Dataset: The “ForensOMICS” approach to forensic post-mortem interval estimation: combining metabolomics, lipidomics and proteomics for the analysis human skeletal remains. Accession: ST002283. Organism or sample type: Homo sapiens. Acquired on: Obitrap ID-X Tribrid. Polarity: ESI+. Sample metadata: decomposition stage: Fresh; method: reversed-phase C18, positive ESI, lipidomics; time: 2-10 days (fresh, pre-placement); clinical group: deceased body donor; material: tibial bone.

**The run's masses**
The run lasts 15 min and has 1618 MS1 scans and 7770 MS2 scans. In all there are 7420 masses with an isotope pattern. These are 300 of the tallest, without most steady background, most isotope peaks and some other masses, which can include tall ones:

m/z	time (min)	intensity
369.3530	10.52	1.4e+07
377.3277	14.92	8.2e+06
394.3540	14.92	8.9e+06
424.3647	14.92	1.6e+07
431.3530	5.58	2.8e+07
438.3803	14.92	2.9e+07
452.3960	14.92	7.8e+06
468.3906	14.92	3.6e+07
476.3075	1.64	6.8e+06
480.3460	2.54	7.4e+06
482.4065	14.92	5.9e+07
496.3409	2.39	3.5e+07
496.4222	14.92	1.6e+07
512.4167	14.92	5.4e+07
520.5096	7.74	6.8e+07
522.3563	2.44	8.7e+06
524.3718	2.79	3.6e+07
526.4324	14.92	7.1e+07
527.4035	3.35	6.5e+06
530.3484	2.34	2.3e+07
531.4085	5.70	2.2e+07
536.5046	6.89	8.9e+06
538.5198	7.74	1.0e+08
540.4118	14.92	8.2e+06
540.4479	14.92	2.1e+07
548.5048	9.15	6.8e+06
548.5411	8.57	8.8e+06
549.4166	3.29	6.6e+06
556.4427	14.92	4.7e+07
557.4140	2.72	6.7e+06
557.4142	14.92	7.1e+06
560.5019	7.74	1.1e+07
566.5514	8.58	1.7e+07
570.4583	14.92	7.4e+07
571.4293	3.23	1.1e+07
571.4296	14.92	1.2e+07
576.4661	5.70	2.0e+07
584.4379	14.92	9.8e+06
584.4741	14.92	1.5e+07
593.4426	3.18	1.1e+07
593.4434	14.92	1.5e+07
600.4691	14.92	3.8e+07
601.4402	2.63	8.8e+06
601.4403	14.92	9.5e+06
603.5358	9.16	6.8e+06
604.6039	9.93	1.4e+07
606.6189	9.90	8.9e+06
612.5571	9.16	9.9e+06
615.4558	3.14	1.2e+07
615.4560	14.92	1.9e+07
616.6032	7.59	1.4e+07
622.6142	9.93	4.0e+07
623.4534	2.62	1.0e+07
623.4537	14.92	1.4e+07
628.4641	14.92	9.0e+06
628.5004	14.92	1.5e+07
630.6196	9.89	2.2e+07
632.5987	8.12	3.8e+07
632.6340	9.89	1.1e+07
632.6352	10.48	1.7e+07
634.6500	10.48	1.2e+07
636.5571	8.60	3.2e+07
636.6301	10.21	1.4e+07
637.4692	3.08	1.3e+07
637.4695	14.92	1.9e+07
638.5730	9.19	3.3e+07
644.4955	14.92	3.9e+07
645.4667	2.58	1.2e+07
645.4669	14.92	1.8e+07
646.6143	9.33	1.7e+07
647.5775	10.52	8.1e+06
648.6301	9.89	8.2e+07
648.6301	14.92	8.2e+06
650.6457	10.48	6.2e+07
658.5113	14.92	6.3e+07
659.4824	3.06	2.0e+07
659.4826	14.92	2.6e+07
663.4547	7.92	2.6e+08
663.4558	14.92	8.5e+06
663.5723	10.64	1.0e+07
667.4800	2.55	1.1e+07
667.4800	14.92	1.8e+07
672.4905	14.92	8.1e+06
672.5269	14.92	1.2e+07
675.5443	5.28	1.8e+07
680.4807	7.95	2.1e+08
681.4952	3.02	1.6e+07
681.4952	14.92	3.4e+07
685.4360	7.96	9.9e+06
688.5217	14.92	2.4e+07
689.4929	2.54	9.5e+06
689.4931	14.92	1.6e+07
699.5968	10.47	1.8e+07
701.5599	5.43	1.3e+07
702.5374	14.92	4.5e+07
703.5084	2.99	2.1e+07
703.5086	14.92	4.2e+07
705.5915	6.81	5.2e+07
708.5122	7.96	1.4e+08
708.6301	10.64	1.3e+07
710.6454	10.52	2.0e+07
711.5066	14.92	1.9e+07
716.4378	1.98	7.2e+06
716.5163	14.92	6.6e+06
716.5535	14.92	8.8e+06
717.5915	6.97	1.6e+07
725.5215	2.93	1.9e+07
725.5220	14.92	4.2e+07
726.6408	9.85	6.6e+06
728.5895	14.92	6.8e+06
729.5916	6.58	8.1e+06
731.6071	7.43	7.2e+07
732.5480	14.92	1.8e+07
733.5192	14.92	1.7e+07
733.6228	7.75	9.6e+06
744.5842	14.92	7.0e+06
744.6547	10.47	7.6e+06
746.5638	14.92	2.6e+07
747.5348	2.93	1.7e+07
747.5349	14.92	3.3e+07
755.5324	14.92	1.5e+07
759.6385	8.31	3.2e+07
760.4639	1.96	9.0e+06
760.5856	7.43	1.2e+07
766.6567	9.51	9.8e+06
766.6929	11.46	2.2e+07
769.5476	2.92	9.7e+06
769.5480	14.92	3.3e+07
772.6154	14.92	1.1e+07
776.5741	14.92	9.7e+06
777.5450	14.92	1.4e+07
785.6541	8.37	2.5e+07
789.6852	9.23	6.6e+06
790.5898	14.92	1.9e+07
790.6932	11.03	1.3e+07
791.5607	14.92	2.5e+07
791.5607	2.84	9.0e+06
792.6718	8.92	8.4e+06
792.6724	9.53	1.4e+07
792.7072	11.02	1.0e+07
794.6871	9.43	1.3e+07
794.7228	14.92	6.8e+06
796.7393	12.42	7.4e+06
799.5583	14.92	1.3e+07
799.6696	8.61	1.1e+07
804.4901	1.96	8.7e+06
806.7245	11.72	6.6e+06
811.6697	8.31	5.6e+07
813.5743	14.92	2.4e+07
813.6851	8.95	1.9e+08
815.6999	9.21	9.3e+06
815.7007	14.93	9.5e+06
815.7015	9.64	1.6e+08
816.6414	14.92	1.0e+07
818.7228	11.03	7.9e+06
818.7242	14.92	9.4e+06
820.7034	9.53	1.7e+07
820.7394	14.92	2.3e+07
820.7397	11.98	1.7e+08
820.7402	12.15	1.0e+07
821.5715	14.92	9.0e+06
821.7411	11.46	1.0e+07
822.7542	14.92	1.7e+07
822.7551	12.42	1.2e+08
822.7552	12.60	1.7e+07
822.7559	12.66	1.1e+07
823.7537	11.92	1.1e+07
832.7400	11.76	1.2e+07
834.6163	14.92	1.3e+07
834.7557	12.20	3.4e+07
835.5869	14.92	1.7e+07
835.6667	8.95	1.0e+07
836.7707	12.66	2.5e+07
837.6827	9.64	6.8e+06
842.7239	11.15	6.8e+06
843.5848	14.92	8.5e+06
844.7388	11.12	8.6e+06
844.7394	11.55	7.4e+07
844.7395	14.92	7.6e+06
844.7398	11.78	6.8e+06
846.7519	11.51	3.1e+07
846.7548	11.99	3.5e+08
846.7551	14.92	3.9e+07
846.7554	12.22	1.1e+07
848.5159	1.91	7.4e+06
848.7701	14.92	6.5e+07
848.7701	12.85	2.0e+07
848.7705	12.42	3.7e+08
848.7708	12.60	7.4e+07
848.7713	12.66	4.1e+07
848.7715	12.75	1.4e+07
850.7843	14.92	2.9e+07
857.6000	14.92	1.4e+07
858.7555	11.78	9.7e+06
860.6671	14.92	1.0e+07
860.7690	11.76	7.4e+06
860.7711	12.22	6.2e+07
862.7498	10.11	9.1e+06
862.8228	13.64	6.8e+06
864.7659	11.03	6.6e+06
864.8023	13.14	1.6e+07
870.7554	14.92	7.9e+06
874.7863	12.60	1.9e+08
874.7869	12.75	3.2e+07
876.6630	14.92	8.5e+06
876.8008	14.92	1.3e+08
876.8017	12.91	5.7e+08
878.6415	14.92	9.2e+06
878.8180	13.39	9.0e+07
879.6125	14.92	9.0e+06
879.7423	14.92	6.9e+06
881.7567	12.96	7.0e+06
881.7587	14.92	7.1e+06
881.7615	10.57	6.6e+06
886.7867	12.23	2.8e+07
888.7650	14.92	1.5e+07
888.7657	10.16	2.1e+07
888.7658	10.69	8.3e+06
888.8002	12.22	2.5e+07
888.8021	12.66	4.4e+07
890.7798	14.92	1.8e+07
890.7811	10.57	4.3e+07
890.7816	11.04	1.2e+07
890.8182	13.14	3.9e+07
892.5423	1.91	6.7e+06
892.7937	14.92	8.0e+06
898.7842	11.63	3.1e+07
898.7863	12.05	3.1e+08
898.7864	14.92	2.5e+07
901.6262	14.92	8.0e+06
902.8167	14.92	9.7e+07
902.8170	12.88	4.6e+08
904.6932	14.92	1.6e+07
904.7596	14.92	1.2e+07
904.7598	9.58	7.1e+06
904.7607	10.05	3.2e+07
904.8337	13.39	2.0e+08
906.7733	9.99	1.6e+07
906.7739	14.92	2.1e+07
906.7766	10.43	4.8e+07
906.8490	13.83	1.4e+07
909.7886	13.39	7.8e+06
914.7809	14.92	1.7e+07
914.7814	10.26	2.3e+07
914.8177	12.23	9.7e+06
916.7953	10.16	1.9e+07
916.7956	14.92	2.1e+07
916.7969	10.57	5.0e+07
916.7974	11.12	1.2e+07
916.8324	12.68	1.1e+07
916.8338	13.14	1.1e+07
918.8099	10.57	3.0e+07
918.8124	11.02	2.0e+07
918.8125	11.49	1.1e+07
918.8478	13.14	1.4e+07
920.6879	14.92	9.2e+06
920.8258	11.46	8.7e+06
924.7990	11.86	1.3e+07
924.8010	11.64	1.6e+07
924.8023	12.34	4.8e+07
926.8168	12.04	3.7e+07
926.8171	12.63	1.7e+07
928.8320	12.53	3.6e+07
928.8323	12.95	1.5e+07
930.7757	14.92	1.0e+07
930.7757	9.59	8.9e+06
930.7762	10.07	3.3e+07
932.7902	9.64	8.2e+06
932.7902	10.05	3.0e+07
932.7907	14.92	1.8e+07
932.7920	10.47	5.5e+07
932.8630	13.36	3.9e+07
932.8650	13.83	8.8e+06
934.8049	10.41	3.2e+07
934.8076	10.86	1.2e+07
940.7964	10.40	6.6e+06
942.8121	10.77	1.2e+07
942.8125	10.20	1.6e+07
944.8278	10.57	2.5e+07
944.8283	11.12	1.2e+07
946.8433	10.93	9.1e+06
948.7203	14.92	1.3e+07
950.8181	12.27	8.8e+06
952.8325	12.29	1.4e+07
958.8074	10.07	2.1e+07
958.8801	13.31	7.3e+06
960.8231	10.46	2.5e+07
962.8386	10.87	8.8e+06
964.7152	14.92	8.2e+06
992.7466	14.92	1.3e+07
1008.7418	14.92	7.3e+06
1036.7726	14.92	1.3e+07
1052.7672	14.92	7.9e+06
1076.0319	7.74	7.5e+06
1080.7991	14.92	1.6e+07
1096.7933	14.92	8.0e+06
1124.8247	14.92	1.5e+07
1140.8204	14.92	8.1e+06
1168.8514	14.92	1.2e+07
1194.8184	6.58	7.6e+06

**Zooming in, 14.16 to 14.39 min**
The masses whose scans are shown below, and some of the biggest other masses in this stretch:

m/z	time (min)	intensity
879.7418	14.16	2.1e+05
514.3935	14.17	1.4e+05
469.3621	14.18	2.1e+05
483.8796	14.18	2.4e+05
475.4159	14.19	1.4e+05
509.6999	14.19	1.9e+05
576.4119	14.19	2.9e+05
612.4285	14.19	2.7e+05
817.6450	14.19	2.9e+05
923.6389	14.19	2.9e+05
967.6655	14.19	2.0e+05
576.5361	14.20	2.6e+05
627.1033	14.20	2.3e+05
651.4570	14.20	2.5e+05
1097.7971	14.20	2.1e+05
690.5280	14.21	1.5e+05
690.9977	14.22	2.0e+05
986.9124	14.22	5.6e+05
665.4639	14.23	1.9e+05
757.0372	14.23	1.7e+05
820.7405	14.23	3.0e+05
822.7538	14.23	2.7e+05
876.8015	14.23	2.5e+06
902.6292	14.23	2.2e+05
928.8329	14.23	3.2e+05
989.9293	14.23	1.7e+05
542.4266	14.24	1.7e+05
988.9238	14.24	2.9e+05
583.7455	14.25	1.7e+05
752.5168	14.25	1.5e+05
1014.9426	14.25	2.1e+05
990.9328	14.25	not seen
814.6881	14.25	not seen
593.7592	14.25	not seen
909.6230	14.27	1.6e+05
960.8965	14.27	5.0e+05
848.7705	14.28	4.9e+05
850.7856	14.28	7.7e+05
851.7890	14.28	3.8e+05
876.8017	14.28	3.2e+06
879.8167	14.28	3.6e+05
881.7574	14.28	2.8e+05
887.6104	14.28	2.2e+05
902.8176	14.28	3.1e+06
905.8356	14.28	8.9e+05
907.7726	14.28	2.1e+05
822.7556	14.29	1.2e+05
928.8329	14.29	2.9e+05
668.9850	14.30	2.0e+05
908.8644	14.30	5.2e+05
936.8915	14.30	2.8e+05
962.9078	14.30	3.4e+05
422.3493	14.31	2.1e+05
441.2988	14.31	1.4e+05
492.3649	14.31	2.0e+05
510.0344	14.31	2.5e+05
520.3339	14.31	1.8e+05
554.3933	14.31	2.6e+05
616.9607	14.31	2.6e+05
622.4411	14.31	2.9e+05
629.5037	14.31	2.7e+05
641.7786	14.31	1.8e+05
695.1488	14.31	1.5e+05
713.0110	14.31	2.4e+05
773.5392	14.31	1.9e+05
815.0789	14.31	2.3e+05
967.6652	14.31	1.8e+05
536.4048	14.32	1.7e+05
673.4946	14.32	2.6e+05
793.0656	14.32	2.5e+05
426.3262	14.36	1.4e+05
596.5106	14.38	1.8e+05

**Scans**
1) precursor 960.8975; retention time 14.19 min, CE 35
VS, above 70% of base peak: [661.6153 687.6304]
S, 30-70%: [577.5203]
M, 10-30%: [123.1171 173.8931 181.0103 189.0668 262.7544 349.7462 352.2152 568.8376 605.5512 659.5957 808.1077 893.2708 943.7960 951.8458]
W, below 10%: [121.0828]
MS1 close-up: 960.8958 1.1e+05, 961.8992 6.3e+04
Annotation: Lipid: TG 58:2 (C61H114O6, [M+NH4]+).
Annotated peaks:
  123.1171 C9H15+
  577.5203 C37H69O4+
  605.5512 C39H73O4+
  659.5957 C43H79O4+
  661.6153 C43H81O4+
  687.6304 C45H83O4+

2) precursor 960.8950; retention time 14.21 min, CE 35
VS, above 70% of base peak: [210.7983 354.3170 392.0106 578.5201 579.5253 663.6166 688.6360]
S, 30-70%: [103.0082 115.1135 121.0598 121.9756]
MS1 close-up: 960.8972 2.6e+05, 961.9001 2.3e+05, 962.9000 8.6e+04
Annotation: Ion formula probably C61H118NO6+.

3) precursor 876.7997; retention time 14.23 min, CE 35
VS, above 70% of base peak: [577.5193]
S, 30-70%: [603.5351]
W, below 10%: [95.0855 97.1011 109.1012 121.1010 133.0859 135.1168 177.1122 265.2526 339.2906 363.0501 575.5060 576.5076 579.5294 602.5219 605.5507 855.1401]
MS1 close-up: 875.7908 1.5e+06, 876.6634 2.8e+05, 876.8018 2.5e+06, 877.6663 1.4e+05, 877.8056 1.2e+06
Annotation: Lipid: TG 52:2 (C55H102O6, [M+NH4]+).
Annotated peaks:
  95.0855 C7H11+
  97.1011 C7H13+
  577.5193 C37H69O4+
  603.5351 C39H71O4+
  605.5507 C39H73O4+

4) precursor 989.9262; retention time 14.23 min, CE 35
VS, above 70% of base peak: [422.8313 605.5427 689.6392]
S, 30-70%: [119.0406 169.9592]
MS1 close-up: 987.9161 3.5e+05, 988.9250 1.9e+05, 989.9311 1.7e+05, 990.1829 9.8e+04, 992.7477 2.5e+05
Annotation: Ion formula probably C63H122NO6+. What was isolated is the M+1 isotope of that ion.

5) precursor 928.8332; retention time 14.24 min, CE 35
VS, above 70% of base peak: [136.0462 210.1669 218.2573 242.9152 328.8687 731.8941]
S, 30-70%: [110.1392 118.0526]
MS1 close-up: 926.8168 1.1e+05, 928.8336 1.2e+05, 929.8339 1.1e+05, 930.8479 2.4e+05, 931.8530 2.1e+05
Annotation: Ion formula probably C59H110NO6+. Much of the strong signal is not assigned to this ion.

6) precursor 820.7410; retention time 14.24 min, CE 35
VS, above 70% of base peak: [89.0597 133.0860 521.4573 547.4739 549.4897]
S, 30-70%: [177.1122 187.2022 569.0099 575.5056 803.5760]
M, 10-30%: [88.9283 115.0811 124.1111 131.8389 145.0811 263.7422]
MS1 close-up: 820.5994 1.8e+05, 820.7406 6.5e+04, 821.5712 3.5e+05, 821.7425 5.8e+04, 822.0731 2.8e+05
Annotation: Ion formula C51H98NO6+; adduct and structure open. (p = 0.99). Likely class: Glycerolipids.
Annotated peaks:
  521.4573 C33H61O4+
  547.4739 C35H63O4+
  549.4897 C35H65O4+
  575.5056 C37H67O4+

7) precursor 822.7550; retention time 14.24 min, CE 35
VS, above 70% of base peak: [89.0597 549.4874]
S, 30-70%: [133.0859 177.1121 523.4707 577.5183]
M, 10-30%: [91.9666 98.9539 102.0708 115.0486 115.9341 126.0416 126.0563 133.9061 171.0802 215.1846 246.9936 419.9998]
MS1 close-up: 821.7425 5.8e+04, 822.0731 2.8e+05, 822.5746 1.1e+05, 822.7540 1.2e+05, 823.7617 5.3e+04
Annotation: Level 3: TG 48:1 | C51H96O6 | [M+NH4]+.
Annotated peaks:
  171.0802 C12H11O+
  523.4707 C33H63O4+
  549.4874 C35H65O4+
  577.5183 C37H69O4+

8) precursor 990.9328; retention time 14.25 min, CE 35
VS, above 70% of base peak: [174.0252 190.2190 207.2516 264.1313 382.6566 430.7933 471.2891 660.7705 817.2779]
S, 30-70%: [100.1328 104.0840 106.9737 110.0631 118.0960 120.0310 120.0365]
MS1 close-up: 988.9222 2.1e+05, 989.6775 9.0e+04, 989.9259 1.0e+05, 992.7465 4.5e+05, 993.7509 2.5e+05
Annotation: Ion formula probably C63H122NO6+. What was isolated is the M+2 isotope of that ion.

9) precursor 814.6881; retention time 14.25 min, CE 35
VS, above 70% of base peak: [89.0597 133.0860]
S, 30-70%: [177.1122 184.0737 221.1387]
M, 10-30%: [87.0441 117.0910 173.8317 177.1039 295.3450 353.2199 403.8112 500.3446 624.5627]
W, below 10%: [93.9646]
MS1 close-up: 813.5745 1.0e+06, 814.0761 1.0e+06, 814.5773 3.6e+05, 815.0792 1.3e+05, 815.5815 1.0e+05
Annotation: A weak lead: SM 42:2;O2, C47H93N2O6P, [M+H]+. What was isolated is the M+1 isotope of that ion. (p = 0.60)

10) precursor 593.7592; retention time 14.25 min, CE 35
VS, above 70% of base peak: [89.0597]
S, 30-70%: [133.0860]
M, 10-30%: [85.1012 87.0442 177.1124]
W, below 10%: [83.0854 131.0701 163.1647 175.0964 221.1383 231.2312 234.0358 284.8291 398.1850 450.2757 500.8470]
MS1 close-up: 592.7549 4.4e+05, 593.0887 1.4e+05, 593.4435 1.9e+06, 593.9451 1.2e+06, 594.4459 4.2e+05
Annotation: Fragments with one fitting formula: 131.0701 C6H11O3+, 89.0597 C4H9O2+, 87.0442 C4H7O2+, 85.1012 C6H13+. Often a marker: 89.0597 (polyethylene glycol unit); isomers are possible.

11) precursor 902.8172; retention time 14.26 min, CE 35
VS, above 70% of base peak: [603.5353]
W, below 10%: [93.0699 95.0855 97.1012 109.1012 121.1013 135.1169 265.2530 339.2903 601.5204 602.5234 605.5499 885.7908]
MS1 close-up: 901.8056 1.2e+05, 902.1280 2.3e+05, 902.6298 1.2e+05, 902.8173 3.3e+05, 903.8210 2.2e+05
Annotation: [M+NH4]+ of TG 54:3, C57H104O6 (rule-based lipid annotation).
Annotated peaks:
  601.5204 C39H69O4+
  603.5353 C39H71O4+
  605.5499 C39H73O4+

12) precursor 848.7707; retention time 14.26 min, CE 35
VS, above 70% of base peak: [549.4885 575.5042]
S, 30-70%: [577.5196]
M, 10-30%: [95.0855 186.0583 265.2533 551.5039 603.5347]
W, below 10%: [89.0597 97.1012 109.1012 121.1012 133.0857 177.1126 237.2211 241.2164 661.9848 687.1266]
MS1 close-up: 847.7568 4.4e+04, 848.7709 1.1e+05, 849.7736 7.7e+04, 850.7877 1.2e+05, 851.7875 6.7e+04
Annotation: [M+NH4]+ of TG 50:2, C53H98O6 (rule-based lipid annotation).
Annotated peaks:
  95.0855 C7H11+
  97.1012 C7H13+
  109.1012 C8H13+
  121.1012 C9H13+
  237.2211 C16H29O+
  241.2164 C15H29O2+
  265.2533 C18H33O+
  549.4885 C35H65O4+
  551.5039 C35H67O4+
  575.5042 C37H67O4+
  577.5196 C37H69O4+
  603.5347 C39H71O4+

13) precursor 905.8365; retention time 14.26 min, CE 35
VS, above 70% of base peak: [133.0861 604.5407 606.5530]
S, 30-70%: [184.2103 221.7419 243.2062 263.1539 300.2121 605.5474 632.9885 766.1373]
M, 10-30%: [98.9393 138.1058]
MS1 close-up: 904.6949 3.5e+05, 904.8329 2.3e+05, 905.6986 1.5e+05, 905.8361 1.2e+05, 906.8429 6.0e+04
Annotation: Ion formula C57H110NO6+; adduct and structure open. What was isolated is the M+1 isotope of that ion. The spectrum may be mixed.

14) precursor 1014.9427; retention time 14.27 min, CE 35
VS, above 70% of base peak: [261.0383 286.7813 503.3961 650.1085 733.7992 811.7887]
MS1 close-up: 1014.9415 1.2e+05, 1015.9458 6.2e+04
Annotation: Ion formula probably C65H124NO6+.

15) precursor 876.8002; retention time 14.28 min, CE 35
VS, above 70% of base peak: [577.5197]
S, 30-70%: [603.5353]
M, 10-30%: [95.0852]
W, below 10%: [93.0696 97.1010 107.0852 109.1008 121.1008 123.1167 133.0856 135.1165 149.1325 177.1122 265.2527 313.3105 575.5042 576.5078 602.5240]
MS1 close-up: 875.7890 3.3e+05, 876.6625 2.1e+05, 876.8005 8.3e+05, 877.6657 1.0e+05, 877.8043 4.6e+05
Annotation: Level 3: TG 52:2 | C55H102O6 | [M+NH4]+. Only the total of carbons and double bonds is known.
Annotated peaks:
  95.0852 C7H11+
  109.1008 C8H13+
  121.1008 C9H13+
  135.1165 C10H15+
  575.5042 C37H67O4+
  577.5197 C37H69O4+
  603.5353 C39H71O4+

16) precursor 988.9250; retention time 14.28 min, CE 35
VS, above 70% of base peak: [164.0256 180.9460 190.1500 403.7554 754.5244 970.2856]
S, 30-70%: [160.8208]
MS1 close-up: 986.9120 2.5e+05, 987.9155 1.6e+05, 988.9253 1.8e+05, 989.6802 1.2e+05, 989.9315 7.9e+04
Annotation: Ion formula probably C63H122NO6+. A better scan would help confirm this. Much of the strong signal is not assigned to this ion.

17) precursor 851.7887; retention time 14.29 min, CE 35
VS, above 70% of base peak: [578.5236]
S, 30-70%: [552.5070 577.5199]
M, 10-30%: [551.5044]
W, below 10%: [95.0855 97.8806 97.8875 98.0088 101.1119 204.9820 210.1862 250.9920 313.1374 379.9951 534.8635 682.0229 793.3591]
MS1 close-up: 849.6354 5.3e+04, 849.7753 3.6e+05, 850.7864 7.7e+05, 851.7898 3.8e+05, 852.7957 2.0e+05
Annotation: Ion formula C53H104NO6+; adduct and structure open. What was isolated is the M+1 isotope of that ion.

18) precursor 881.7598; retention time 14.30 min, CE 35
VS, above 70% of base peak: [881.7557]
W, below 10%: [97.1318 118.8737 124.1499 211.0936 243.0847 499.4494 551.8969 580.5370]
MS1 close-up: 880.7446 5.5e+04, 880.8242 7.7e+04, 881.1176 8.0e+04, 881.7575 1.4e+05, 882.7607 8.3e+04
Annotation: Ion formula C55H102NaO6+; adduct and structure open. A better scan would help confirm this.

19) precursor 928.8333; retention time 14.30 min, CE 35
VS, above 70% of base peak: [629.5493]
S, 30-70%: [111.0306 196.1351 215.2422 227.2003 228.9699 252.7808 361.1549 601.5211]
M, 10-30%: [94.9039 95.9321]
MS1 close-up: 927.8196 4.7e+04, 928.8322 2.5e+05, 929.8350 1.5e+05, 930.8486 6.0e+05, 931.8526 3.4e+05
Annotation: Ion formula C59H110NO6+; adduct and structure open.

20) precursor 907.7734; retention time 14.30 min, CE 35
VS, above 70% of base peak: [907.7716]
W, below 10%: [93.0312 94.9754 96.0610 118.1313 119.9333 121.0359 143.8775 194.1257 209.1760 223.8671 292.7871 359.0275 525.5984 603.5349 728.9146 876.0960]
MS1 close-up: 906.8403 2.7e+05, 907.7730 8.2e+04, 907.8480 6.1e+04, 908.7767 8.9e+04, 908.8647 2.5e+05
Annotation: Ion formula C57H104NaO6+; adduct and structure open. A better scan would help confirm this.

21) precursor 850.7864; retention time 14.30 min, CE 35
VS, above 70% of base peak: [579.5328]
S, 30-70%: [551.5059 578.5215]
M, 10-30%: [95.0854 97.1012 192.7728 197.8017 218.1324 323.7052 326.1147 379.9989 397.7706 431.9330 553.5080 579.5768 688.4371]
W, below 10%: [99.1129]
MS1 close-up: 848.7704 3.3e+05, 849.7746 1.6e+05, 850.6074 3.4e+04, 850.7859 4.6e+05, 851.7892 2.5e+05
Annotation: Ion formula C53H104NO6+; adduct and structure open.

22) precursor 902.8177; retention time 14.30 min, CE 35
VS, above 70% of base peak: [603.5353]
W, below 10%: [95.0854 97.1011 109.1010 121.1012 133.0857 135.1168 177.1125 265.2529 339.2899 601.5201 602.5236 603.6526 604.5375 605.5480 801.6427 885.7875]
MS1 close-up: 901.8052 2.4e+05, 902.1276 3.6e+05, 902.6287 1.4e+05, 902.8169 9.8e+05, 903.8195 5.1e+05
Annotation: Lipid: TG 54:3 (C57H104O6, [M+NH4]+).
Annotated peaks:
  95.0854 C7H11+
  601.5201 C39H69O4+
  603.5353 C39H71O4+

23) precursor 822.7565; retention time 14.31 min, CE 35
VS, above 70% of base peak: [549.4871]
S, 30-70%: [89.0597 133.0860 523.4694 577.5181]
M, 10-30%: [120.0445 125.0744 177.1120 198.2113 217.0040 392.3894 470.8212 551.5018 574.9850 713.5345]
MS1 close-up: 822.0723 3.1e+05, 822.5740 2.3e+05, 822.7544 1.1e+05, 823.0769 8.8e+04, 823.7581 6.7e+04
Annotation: Ion formula C51H100NO6+; adduct and structure open. (p = 1.00). Likely class: Glycerolipids.
Annotated peaks:
  392.3894 C26H50NO+
  549.4871 C35H65O4+
  551.5018 C35H67O4+
  577.5181 C37H69O4+

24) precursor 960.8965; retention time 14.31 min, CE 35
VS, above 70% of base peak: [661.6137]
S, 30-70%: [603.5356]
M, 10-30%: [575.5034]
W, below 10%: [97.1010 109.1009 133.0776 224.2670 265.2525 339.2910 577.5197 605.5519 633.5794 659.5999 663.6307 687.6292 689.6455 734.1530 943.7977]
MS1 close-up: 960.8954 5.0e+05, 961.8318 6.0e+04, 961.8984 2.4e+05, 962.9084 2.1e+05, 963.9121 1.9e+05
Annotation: triacylglycerol; TG 58:2; C61H114O6; [M+NH4]+.
Annotated peaks:
  97.1010 C7H13+
  109.1009 C8H13+
  265.2525 C18H33O+
  575.5034 C37H67O4+
  577.5197 C37H69O4+
  603.5356 C39H71O4+
  605.5519 C39H73O4+
  633.5794 C41H77O4+
  661.6137 C43H81O4+
  663.6307 C43H83O4+
  687.6292 C45H83O4+
  689.6455 C45H85O4+

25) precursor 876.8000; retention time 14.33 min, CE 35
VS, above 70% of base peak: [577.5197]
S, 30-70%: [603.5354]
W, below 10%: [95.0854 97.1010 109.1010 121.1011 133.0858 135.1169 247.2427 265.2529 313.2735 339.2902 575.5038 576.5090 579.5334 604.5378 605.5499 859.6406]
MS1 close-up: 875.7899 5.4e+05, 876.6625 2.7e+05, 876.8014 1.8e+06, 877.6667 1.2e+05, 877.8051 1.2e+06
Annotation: [M+NH4]+ of TG 52:2, C55H102O6 (rule-based lipid annotation).
Annotated peaks:
  95.0854 C7H11+
  109.1010 C8H13+
  577.5197 C37H69O4+
  603.5354 C39H71O4+

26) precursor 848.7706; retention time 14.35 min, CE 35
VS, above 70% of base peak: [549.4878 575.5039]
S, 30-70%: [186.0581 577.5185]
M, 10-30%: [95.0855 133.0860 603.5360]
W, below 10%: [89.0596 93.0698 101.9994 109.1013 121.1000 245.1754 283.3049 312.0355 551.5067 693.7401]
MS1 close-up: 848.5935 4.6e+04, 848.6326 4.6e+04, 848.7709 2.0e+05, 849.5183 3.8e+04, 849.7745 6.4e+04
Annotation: Level 3: TG 50:2 | C53H98O6 | [M+NH4]+.
Annotated peaks:
  93.0698 C7H9+
  95.0855 C7H11+
  109.1013 C8H13+
  245.1754 C13H25O4+
  549.4878 C35H65O4+
  575.5039 C37H67O4+
  577.5185 C37H69O4+
  603.5360 C39H71O4+

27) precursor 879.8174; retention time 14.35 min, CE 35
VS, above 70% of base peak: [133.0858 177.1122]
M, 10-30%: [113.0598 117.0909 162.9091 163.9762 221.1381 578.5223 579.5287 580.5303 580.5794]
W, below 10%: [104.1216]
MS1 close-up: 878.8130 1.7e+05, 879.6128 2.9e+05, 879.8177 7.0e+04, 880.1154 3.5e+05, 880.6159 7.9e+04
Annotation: Ion formula probably C55H108NO6+. What was isolated is the M+1 isotope of that ion. (p = 0.86) The spectrum may be mixed.

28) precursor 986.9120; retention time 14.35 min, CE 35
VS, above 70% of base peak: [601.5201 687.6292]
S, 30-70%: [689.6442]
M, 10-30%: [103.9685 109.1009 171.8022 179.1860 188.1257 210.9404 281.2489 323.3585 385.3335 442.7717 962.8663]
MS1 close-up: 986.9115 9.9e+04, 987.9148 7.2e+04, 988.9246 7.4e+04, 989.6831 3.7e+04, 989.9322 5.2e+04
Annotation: Ion formula C63H120NO6+; adduct and structure open. (p = 1.00). Likely class: Glycerolipids.
Annotated peaks:
  109.1009 C8H13+
  385.3335 C26H43NO+•
  601.5201 C39H69O4+
  687.6292 C45H83O4+
  689.6442 C45H85O4+

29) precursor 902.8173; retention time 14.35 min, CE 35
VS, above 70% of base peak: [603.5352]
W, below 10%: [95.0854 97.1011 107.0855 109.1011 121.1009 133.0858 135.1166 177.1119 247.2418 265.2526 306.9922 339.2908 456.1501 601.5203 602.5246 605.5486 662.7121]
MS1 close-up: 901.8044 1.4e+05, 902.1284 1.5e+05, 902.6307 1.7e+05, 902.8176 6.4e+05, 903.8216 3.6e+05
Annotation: [M+NH4]+ of TG 54:3, C57H104O6 (rule-based lipid annotation).
Annotated peaks:
  601.5203 C39H69O4+
  603.5352 C39H71O4+
  605.5486 C39H73O4+

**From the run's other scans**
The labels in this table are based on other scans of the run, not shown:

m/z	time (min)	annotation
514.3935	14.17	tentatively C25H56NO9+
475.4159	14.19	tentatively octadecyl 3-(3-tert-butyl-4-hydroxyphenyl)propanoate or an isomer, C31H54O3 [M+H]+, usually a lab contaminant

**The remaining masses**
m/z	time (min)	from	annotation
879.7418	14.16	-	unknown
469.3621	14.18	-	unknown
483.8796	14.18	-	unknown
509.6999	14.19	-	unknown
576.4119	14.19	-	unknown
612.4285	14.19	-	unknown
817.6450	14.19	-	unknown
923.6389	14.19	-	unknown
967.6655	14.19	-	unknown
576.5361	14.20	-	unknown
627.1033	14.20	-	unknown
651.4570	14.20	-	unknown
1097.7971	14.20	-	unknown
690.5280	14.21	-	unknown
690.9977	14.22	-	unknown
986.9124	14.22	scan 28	C63H120NO6+
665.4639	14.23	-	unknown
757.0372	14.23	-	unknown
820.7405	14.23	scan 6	C51H98NO6+
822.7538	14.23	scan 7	TG 48:1, C51H96O6 [M+NH4]+
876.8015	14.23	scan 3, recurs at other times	TG 52:2, C55H102O6 [M+NH4]+ (perhaps background, or a peak's tail)
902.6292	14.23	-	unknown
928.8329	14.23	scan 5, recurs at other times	tentatively C59H110NO6+ (the spectrum may be mixed) (perhaps background, or a peak's tail)
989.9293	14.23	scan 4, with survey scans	probably an isotope peak of 988.9238
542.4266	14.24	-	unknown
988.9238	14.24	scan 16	tentatively C63H122NO6+ (the spectrum may be mixed)
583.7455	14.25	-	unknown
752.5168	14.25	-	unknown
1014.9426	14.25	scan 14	tentatively C65H124NO6+
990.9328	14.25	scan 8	perhaps an isotope peak of C63H122NO6+ (not in the survey scan, so doubtful)
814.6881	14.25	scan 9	perhaps an isotope peak of C47H94N2O6P+ (not in the survey scan, so doubtful)
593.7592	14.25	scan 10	unknown
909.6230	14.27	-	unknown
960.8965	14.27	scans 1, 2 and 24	TG 58:2, C61H114O6 [M+NH4]+
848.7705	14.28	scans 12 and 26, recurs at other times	TG 50:2, C53H98O6 [M+NH4]+ (perhaps background, or a peak's tail)
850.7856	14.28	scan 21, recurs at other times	probably C53H104NO6+ (perhaps background, or a peak's tail)
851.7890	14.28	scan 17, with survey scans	probably an isotope peak of 850.7856
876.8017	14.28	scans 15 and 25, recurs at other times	TG 52:2, C55H102O6 [M+NH4]+ (perhaps background, or a peak's tail)
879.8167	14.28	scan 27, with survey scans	probably an isotope peak of 876.8017
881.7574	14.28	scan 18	probably C55H102NaO6+
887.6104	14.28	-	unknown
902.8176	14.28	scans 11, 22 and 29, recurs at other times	TG 54:3, C57H104O6 [M+NH4]+ (perhaps background, or a peak's tail)
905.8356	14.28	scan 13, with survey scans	probably an isotope peak of 904.8308
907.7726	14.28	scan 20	probably C57H104NaO6+
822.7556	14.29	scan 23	C51H100NO6+
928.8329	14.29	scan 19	probably C59H110NO6+
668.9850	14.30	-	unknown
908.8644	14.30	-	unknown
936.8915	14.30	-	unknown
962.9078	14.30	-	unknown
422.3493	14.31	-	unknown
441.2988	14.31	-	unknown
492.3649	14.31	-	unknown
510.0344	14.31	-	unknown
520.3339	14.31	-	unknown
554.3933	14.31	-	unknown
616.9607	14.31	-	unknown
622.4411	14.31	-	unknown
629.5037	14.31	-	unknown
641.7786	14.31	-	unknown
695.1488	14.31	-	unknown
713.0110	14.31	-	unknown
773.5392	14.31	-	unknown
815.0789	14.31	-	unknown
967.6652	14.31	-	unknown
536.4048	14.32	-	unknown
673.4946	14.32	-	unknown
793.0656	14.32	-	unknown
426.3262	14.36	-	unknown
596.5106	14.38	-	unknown